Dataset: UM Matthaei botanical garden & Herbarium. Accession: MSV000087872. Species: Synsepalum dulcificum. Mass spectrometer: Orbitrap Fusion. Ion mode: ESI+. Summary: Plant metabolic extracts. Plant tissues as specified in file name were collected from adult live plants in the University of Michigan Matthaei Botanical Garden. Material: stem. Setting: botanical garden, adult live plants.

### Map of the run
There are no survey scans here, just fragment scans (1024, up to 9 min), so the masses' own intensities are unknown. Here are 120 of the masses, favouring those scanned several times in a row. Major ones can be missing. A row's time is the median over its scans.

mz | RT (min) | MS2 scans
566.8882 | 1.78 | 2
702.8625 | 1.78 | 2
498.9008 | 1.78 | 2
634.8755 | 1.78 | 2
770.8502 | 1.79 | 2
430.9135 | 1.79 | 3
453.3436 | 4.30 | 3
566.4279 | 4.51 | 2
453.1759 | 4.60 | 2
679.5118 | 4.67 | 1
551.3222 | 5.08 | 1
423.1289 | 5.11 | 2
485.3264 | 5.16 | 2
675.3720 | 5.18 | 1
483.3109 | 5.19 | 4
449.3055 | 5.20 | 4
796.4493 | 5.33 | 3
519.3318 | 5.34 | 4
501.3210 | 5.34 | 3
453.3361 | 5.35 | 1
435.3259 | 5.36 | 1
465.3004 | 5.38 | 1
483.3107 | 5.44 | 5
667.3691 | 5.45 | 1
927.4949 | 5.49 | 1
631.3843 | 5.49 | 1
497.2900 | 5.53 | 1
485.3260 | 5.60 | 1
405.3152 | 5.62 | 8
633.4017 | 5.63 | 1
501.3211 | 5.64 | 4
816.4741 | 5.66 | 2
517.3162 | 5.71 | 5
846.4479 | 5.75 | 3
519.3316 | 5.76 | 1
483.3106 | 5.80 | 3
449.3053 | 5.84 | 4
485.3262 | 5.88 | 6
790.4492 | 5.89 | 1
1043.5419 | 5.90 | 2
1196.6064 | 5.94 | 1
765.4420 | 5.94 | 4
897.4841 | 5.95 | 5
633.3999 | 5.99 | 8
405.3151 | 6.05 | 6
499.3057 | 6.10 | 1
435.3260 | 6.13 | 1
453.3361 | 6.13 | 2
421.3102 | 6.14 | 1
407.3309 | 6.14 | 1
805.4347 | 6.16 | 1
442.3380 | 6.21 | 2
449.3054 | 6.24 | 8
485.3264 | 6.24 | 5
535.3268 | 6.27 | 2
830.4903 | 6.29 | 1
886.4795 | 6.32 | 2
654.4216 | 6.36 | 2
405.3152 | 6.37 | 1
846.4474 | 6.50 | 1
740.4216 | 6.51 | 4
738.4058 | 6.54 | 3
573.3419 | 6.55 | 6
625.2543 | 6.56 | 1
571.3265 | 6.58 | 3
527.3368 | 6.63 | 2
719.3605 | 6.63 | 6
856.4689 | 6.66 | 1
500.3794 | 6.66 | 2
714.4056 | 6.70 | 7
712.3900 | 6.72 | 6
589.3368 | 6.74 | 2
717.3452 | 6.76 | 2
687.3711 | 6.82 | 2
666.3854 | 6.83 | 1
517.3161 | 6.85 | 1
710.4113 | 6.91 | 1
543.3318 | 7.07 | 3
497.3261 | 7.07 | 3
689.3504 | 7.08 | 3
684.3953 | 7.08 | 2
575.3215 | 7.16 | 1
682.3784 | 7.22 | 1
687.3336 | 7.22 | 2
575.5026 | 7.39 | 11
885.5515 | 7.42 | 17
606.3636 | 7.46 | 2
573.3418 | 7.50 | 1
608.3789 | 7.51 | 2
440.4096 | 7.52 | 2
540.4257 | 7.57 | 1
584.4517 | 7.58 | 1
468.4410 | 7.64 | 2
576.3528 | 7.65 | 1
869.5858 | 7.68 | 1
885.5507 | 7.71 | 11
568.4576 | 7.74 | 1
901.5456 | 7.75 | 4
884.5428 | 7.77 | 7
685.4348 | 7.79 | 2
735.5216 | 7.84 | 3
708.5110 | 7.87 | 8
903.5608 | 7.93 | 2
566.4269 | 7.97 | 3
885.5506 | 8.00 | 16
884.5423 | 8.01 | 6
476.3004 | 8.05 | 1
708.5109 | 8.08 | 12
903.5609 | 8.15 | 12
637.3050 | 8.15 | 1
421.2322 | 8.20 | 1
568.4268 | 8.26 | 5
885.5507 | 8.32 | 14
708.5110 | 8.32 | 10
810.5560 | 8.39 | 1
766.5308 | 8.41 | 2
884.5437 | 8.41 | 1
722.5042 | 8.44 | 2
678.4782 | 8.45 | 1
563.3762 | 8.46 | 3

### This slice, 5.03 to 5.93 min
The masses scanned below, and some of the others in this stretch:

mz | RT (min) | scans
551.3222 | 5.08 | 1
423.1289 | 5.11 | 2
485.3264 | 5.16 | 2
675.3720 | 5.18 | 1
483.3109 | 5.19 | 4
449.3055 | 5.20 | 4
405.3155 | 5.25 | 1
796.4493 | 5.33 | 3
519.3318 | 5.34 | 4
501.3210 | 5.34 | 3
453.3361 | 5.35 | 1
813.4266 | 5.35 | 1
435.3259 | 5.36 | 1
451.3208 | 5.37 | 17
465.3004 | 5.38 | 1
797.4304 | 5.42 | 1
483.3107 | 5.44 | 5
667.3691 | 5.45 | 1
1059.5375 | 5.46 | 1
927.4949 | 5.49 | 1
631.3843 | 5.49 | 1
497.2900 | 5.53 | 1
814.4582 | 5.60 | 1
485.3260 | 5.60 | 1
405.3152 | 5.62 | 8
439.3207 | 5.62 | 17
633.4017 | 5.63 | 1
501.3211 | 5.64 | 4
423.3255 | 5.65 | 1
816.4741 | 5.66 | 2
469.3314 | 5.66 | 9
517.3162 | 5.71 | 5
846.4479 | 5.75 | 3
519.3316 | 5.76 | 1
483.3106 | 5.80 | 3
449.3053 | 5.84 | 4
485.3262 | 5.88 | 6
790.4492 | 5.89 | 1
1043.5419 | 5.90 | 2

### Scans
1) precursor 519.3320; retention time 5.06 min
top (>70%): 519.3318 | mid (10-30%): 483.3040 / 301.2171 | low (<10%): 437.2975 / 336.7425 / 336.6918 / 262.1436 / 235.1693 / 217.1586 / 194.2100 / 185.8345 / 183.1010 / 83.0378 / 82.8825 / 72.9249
Composition C30H47O7+; not identified further. This scan alone may not settle the call.

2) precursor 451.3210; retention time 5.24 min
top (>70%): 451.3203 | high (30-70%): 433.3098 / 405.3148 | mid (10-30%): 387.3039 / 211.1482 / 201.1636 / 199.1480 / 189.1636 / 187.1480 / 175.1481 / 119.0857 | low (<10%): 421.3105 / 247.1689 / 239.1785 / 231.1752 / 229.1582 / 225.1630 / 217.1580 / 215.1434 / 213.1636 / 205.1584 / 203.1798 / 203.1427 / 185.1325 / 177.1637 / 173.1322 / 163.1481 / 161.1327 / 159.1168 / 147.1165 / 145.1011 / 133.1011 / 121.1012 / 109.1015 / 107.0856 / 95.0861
Formula C30H42O3, ion [M+H]+. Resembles Dysolenticin B (CC(C)=CC1C=C(C2CCC3(C)C4=CCC5C(C)(C)C(=O)CCC5(C)C4CCC23C)C(=O)O1) but not peak for peak; possibly an isomer. Compound class: Prenol lipids.
Annotated peaks: 451.3203 C30H43O3+ precursor; 433.3098 C30H41O2+ (H2O lost); 405.3148 C29H41O+ (CH2O2 lost); 387.3039 C29H39+ (CH2O2 + H2O lost); 239.1785 C18H23+; 231.1752 C16H23O+; 229.1582 C16H21O+; 225.1630 C17H21+; 217.1580 C15H21O+; 213.1636 C16H21+; 211.1482 C16H19+; 203.1798 C15H23+; 199.1480 C15H19+; 185.1325 C14H17+; 161.1327 C12H17+; 159.1168 C12H15+; 147.1165 C11H15+; 145.1011 C11H13+; 133.1011 C10H13+; 121.1012 C9H13+; 119.0857 C9H11+; 107.0856 C8H11+

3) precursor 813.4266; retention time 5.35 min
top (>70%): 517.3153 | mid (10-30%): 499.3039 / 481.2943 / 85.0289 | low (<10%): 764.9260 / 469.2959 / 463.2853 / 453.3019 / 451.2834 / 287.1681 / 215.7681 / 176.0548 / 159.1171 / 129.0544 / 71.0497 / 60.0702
Best ion formula, uncertain: C41H65O16+.
Annotated peaks: 517.3153 C30H45O7+; 499.3039 C30H43O6+; 481.2943 C30H41O5+; 469.2959 C29H41O5+; 453.3019 C29H41O4+; 451.2834 C29H39O4+; 129.0544 C6H9O3+; 85.0289 C4H5O2+; 71.0497 C4H7O+

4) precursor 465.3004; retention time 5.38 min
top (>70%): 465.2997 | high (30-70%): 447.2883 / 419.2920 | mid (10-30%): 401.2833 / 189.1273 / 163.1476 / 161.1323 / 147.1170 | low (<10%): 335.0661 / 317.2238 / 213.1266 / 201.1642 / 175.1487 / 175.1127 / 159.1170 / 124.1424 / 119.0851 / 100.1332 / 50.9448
Best ion formula, uncertain: C30H41O4+.
Annotated peaks: 465.2997 C30H41O4+ precursor; 447.2883 C30H39O3+ (H2O lost); 401.2833 C29H37O+ (CH2O2 + H2O lost); 213.1266 C15H17O+; 189.1273 C13H17O+; 175.1127 C12H15O+; 161.1323 C12H17+; 159.1170 C12H15+; 147.1170 C11H15+; 119.0851 C9H11+

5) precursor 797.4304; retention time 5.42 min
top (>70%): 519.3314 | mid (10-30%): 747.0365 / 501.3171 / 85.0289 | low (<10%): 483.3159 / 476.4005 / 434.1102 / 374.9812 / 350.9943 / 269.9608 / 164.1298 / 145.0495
C41H65O15+; most likely C41H64O15 as [M+H]+. No structure assigned.
Annotated peaks: 519.3314 C30H47O7+; 483.3159 C23H47O10+; 145.0495 C6H9O4+; 85.0289 C4H5O2+
Ranked candidates for C41H64O15 [M+H]+: CC(C)C1=CC(=O)C(C)(C2C(O)CC3(C)C4CC(O)C5(O)C(CCC(OC6OCC(O)C(O)C6OC6OC(C)C(O)C(O)C6O)C5(C)C)C4(C)C(=O)CC23C)O1 (in silico) 0.10; not listed 0.90

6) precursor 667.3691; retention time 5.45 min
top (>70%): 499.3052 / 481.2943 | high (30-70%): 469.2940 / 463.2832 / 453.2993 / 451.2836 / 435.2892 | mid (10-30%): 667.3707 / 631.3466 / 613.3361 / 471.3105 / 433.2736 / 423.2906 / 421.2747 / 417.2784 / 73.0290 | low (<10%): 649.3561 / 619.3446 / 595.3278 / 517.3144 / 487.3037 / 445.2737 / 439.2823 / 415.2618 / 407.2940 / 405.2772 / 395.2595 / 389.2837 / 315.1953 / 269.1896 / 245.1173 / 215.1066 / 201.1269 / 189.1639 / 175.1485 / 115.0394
Neutral losses: 2 H2O to 631.3466, 3 H2O to 613.3361. Low-mass fragments fit 115.0394 C5H7O3+, 73.0290 C3H5O2+.

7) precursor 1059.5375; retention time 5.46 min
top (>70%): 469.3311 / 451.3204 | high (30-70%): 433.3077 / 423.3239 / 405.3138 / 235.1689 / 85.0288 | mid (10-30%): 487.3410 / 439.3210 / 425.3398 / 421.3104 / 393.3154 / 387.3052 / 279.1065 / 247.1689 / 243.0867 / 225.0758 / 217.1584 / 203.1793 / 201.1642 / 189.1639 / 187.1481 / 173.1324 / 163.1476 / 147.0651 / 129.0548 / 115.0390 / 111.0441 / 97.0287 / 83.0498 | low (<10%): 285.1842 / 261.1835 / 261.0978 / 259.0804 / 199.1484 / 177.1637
C52H83O22+; most likely C52H82O22 as [M+H]+. No structure assigned. Likely class: Prenol lipids.
Annotated peaks: 487.3410 C30H47O5+; 469.3311 C30H45O4+; 451.3204 C30H43O3+; 439.3210 C29H43O3+; 425.3398 C29H45O2+; 421.3104 C29H41O2+; 405.3138 C29H41O+; 393.3154 C28H41O+; 387.3052 C29H39+; 285.1842 C19H25O2+; 279.1065 C11H19O8+; 261.0978 C11H17O7+; 259.0804 C11H15O7+; 247.1689 C16H23O2+; 243.0867 C11H15O6+; 235.1689 C15H23O2+; 225.0758 C11H13O5+; 217.1584 C15H21O+; 203.1793 C15H23+; 199.1484 C15H19+; 147.0651 C6H11O4+; 129.0548 C6H9O3+; 115.0390 C5H7O3+; 111.0441 C6H7O2+; 97.0287 C5H5O2+; 85.0288 C4H5O2+; 83.0498 C5H7O+

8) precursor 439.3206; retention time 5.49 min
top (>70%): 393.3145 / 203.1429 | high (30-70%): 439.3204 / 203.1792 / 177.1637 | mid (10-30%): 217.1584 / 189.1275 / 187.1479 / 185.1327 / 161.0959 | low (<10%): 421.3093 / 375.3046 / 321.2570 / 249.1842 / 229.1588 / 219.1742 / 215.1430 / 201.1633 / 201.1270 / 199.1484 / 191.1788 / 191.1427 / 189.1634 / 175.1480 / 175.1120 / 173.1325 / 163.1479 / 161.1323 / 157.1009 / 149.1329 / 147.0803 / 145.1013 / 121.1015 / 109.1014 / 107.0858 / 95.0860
Composition C29H43O3+; not identified further.
Annotated peaks: 439.3204 C29H43O3+ precursor; 421.3093 C29H41O2+ (H2O lost); 393.3145 C28H41O+ (CH2O2 lost); 375.3046 C28H39+ (CH2O2 + H2O lost); 249.1842 C16H25O2+ (C13H18O lost); 219.1742 C15H23O+; 217.1584 C15H21O+; 215.1430 C15H19O+; 203.1792 C15H23+; 203.1429 C14H19O+; 201.1270 C14H17O+; 191.1788 C14H23+; 191.1427 C13H19O+; 189.1275 C13H17O+; 185.1327 C14H17+; 175.1120 C12H15O+; 161.1323 C12H17+; 161.0959 C11H13O+; 149.1329 C11H17+; 147.0803 C10H11O+; 145.1013 C11H13+; 121.1015 C9H13+; 109.1014 C8H13+; 107.0858 C8H11+; 95.0860 C7H11+

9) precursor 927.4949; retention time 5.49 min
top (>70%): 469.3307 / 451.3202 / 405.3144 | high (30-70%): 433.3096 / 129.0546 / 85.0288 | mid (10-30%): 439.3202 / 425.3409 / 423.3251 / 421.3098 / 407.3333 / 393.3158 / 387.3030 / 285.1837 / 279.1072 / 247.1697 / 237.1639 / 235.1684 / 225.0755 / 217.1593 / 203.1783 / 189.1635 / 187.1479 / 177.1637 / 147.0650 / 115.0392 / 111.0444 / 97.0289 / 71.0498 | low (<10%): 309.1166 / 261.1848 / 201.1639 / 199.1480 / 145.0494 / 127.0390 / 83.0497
Best ion formula, uncertain: C47H75O18+.
Annotated peaks: 469.3307 C30H45O4+; 451.3202 C30H43O3+; 439.3202 C29H43O3+; 433.3096 C30H41O2+; 425.3409 C29H45O2+; 423.3251 C29H43O2+; 421.3098 C29H41O2+; 407.3333 C29H43O+; 405.3144 C29H41O+; 393.3158 C28H41O+; 387.3030 C29H39+; 285.1837 C19H25O2+; 279.1072 C11H19O8+; 261.1848 C17H25O2+; 247.1697 C16H23O2+; 237.1639 C18H21+; 235.1684 C15H23O2+; 225.0755 C11H13O5+; 217.1593 C15H21O+; 199.1480 C15H19+; 147.0650 C6H11O4+; 145.0494 C6H9O4+; 129.0546 C6H9O3+; 127.0390 C6H7O3+; 115.0392 C5H7O3+; 111.0444 C6H7O2+; 97.0289 C5H5O2+; 85.0288 C4H5O2+; 83.0497 C5H7O+; 71.0498 C4H7O+

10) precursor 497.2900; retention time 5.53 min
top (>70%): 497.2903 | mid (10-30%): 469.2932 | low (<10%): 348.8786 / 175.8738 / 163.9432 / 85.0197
Best ion formula, uncertain: C30H41O6+.

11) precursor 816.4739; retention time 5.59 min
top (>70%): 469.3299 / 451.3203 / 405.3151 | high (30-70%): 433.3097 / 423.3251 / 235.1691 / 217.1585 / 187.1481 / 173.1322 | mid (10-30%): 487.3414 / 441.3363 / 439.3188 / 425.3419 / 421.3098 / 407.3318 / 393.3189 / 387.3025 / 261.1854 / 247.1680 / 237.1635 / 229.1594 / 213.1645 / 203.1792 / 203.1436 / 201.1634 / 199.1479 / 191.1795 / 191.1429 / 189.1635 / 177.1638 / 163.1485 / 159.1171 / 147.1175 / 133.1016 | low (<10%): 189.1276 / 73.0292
C41H70NO15+; most likely C41H66O15 as [M+NH4]+. No structure assigned. Likely class: Prenol lipids.
Annotated peaks: 487.3414 C30H47O5+; 469.3299 C30H45O4+; 441.3363 C29H45O3+; 439.3188 C29H43O3+; 433.3097 C30H41O2+; 425.3419 C29H45O2+; 423.3251 C29H43O2+; 421.3098 C29H41O2+; 407.3318 C29H43O+; 405.3151 C29H41O+; 261.1854 C17H25O2+; 237.1635 C18H21+; 235.1691 C15H23O2+; 229.1594 C16H21O+; 217.1585 C15H21O+; 213.1645 C16H21+; 203.1792 C15H23+; 203.1436 C14H19O+; 199.1479 C15H19+; 191.1795 C14H23+; 191.1429 C13H19O+; 189.1276 C13H17O+; 159.1171 C12H15+; 147.1175 C11H15+; 133.1016 C10H13+; 73.0292 C3H5O2+

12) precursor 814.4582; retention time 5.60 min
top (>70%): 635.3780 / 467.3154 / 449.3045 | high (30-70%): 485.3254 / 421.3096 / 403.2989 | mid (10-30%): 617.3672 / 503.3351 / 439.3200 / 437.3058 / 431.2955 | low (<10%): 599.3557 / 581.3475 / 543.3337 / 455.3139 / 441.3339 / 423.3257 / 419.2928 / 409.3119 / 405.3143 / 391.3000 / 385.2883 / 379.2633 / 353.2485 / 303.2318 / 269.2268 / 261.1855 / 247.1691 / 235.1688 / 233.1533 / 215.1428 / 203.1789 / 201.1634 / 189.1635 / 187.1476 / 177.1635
[M+NH4]+ of C41H64O15; a weak lead is Madlongiside b, CC1(C)CCC2(C(=O)OC3OCC(O)C(O)C3O)CCC3(C)C(=CCC4C5(C)CC(=O)C(OC6OC(CO)C(O)C(O)C6O)C(C)(CO)C5C(O)CC43C)C2C1 or something close to it.
Annotated peaks: 635.3780 C35H55O10+ (C6H13NO5 lost); 617.3672 C35H53O9+ (C6H15NO6 lost); 503.3351 C30H47O6+; 485.3254 C30H45O5+; 467.3154 C30H43O4+; 455.3139 C29H43O4+; 439.3200 C29H43O3+; 437.3058 C29H41O3+; 431.2955 C30H39O2+; 421.3096 C29H41O2+; 405.3143 C29H41O+; 403.2989 C29H39O+; 391.3000 C28H39O+; 385.2883 C29H37+; 353.2485 C24H33O2+; 269.2268 C20H29+; 261.1855 C17H25O2+; 247.1691 C16H23O2+; 235.1688 C15H23O2+; 233.1533 C15H21O2+; 215.1428 C15H19O+
Ranked candidates for C41H64O15 [M+NH4]+: Madlongiside b, CC1(C)CCC2(C(=O)OC3OCC(O)C(O)C3O)CCC3(C)C(=CCC4C5(C)CC(=O)C(OC6OC(CO)C(O)C(O)C6O)C(C)(CO)C5C(O)CC43C)C2C1 0.26; CC1(C=O)CCC2(C(=O)OC3OC(CO)C(O)C(O)C3O)CCC3(C)C(=CCC4C5(C)CC(O)C(OC6OCC(O)C(O)C6O)C(C)(CO)C5CCC43C)C2C1 0.06; not listed 0.68

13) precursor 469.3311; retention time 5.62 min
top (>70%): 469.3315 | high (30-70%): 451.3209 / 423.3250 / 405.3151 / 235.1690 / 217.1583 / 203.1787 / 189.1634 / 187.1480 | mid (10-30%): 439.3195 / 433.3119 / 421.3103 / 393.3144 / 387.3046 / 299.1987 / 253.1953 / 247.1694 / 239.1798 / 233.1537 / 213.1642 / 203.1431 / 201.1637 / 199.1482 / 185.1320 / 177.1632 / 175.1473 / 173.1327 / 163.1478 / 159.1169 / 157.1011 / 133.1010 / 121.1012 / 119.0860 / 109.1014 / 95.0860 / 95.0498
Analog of Dysolenticin B (CC(C)=CC1C=C(C2CCC3(C)C4=CCC5C(C)(C)C(=O)CCC5(C)C4CCC23C)C(=O)O1); mass difference +18.0106, +H2O. (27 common, 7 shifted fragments) Ion formula C30H45O4+. The scaffold is a hypothesis.
Annotated peaks: 469.3315 C30H45O4+ precursor; 451.3209 C30H43O3+ (H2O lost); 433.3119 C30H41O2+ (2 H2O lost); 423.3250 C29H43O2+ (CH2O2 lost); 405.3151 C29H41O+ (CH2O2 + H2O lost); 387.3046 C29H39+; 253.1953 C19H25+; 247.1694 C16H23O2+; 239.1798 C18H23+; 235.1690 C15H23O2+; 217.1583 C15H21O+; 213.1642 C16H21+; 203.1787 C15H23+; 203.1431 C14H19O+; 199.1482 C15H19+; 185.1320 C14H17+; 159.1169 C12H15+; 157.1011 C12H13+; 133.1010 C10H13+; 121.1012 C9H13+; 119.0860 C9H11+

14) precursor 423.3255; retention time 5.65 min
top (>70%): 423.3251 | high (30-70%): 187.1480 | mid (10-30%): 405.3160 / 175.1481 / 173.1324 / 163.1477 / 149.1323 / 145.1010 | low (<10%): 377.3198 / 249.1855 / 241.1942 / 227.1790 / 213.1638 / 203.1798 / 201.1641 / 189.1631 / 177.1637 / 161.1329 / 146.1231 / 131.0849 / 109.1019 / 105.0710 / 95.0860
Composition C29H43O2+; not identified further. May be an in-source fragment.
Annotated peaks: 423.3251 C29H43O2+ precursor; 405.3160 C29H41O+ (H2O lost); 377.3198 C28H41+ (CH2O2 lost); 249.1855 C16H25O2+ (C13H18 lost); 241.1942 C18H25+ (C11H18O2 lost); 227.1790 C17H23+ (C12H20O2 lost); 213.1638 C16H21+; 203.1798 C15H23+; 161.1329 C12H17+; 149.1323 C11H17+; 145.1010 C11H13+; 131.0849 C10H11+; 109.1019 C8H13+; 95.0860 C7H11+

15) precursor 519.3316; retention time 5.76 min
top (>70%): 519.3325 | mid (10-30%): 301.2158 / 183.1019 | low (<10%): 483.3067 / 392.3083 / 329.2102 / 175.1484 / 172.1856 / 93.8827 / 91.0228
[M+H]+ of C30H46O7; a weak lead is CC1(C)CCC2(C(=O)O)CCC3(C)C(=CCC4C5(C)CC(O)C(O)C(C)(C(=O)O)C5CCC43C)C2C1O or something close to it. This scan alone may not settle the call.
Annotated peaks: 519.3325 C30H47O7+ precursor; 392.3083 C28H40O+•; 329.2102 C21H29O3+ (C9H18O4 lost); 301.2158 C20H29O2+; 183.1019 C10H15O3+

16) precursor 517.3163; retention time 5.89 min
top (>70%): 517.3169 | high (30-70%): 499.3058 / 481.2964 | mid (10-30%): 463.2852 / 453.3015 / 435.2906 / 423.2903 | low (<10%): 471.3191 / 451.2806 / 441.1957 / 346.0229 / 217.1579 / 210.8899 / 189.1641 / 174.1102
Composition C30H45O7+; not identified further. Likely class: Prenol lipids.
Annotated peaks: 517.3169 C30H45O7+ precursor; 499.3058 C30H43O6+ (H2O lost); 481.2964 C30H41O5+ (2 H2O lost); 463.2852 C30H39O4+ (3 H2O lost); 453.3015 C29H41O4+ (CH2O2 + H2O lost); 435.2906 C29H39O3+; 423.2903 C28H39O3+ (C2H6O4 lost); 217.1579 C15H21O+

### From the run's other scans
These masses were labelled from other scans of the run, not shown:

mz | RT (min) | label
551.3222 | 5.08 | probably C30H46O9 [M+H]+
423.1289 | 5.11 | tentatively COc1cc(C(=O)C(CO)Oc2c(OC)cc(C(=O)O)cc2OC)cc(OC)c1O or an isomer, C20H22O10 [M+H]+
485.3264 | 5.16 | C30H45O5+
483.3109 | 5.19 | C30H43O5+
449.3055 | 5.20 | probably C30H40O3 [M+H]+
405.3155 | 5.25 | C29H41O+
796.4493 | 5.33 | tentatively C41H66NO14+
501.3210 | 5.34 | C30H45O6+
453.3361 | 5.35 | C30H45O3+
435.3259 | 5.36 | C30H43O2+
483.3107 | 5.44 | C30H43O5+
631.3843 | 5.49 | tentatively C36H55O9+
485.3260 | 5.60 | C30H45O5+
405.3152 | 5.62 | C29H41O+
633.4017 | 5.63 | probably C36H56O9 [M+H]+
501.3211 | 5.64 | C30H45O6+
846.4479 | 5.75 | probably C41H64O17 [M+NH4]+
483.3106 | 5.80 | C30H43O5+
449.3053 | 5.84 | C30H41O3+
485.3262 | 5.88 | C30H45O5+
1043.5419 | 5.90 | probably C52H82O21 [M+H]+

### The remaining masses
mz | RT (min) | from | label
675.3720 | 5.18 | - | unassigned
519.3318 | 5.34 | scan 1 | probably C30H47O7+
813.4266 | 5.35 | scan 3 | tentatively C41H65O16+
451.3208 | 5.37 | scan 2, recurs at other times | tentatively Dysolenticin B or an isomer, C30H42O3 [M+H]+ (perhaps background, or a peak's tail)
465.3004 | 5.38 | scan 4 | tentatively C30H41O4+
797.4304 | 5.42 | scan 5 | probably C41H64O15 [M+H]+
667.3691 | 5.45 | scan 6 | unassigned
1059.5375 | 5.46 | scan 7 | probably C52H82O22 [M+H]+
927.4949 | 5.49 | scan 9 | tentatively C47H75O18+
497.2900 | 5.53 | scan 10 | tentatively C30H41O6+
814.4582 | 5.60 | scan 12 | tentatively Madlongiside b or an isomer, C41H64O15 [M+NH4]+
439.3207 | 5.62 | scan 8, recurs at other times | C29H43O3+ (perhaps background, or a peak's tail)
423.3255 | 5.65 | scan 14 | C29H43O2+
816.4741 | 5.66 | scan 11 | probably C41H66O15 [M+NH4]+
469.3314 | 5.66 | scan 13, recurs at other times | C30H45O4+ (perhaps background, or a peak's tail)
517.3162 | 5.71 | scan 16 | C30H45O7+
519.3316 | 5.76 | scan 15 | tentatively CC1(C)CCC2(C(=O)O)CCC3(C)C(=CCC4C5(C)CC(O)C(O)C(C)(C(=O)O)C5CCC43C)C2C1O or an isomer, C30H46O7 [M+H]+
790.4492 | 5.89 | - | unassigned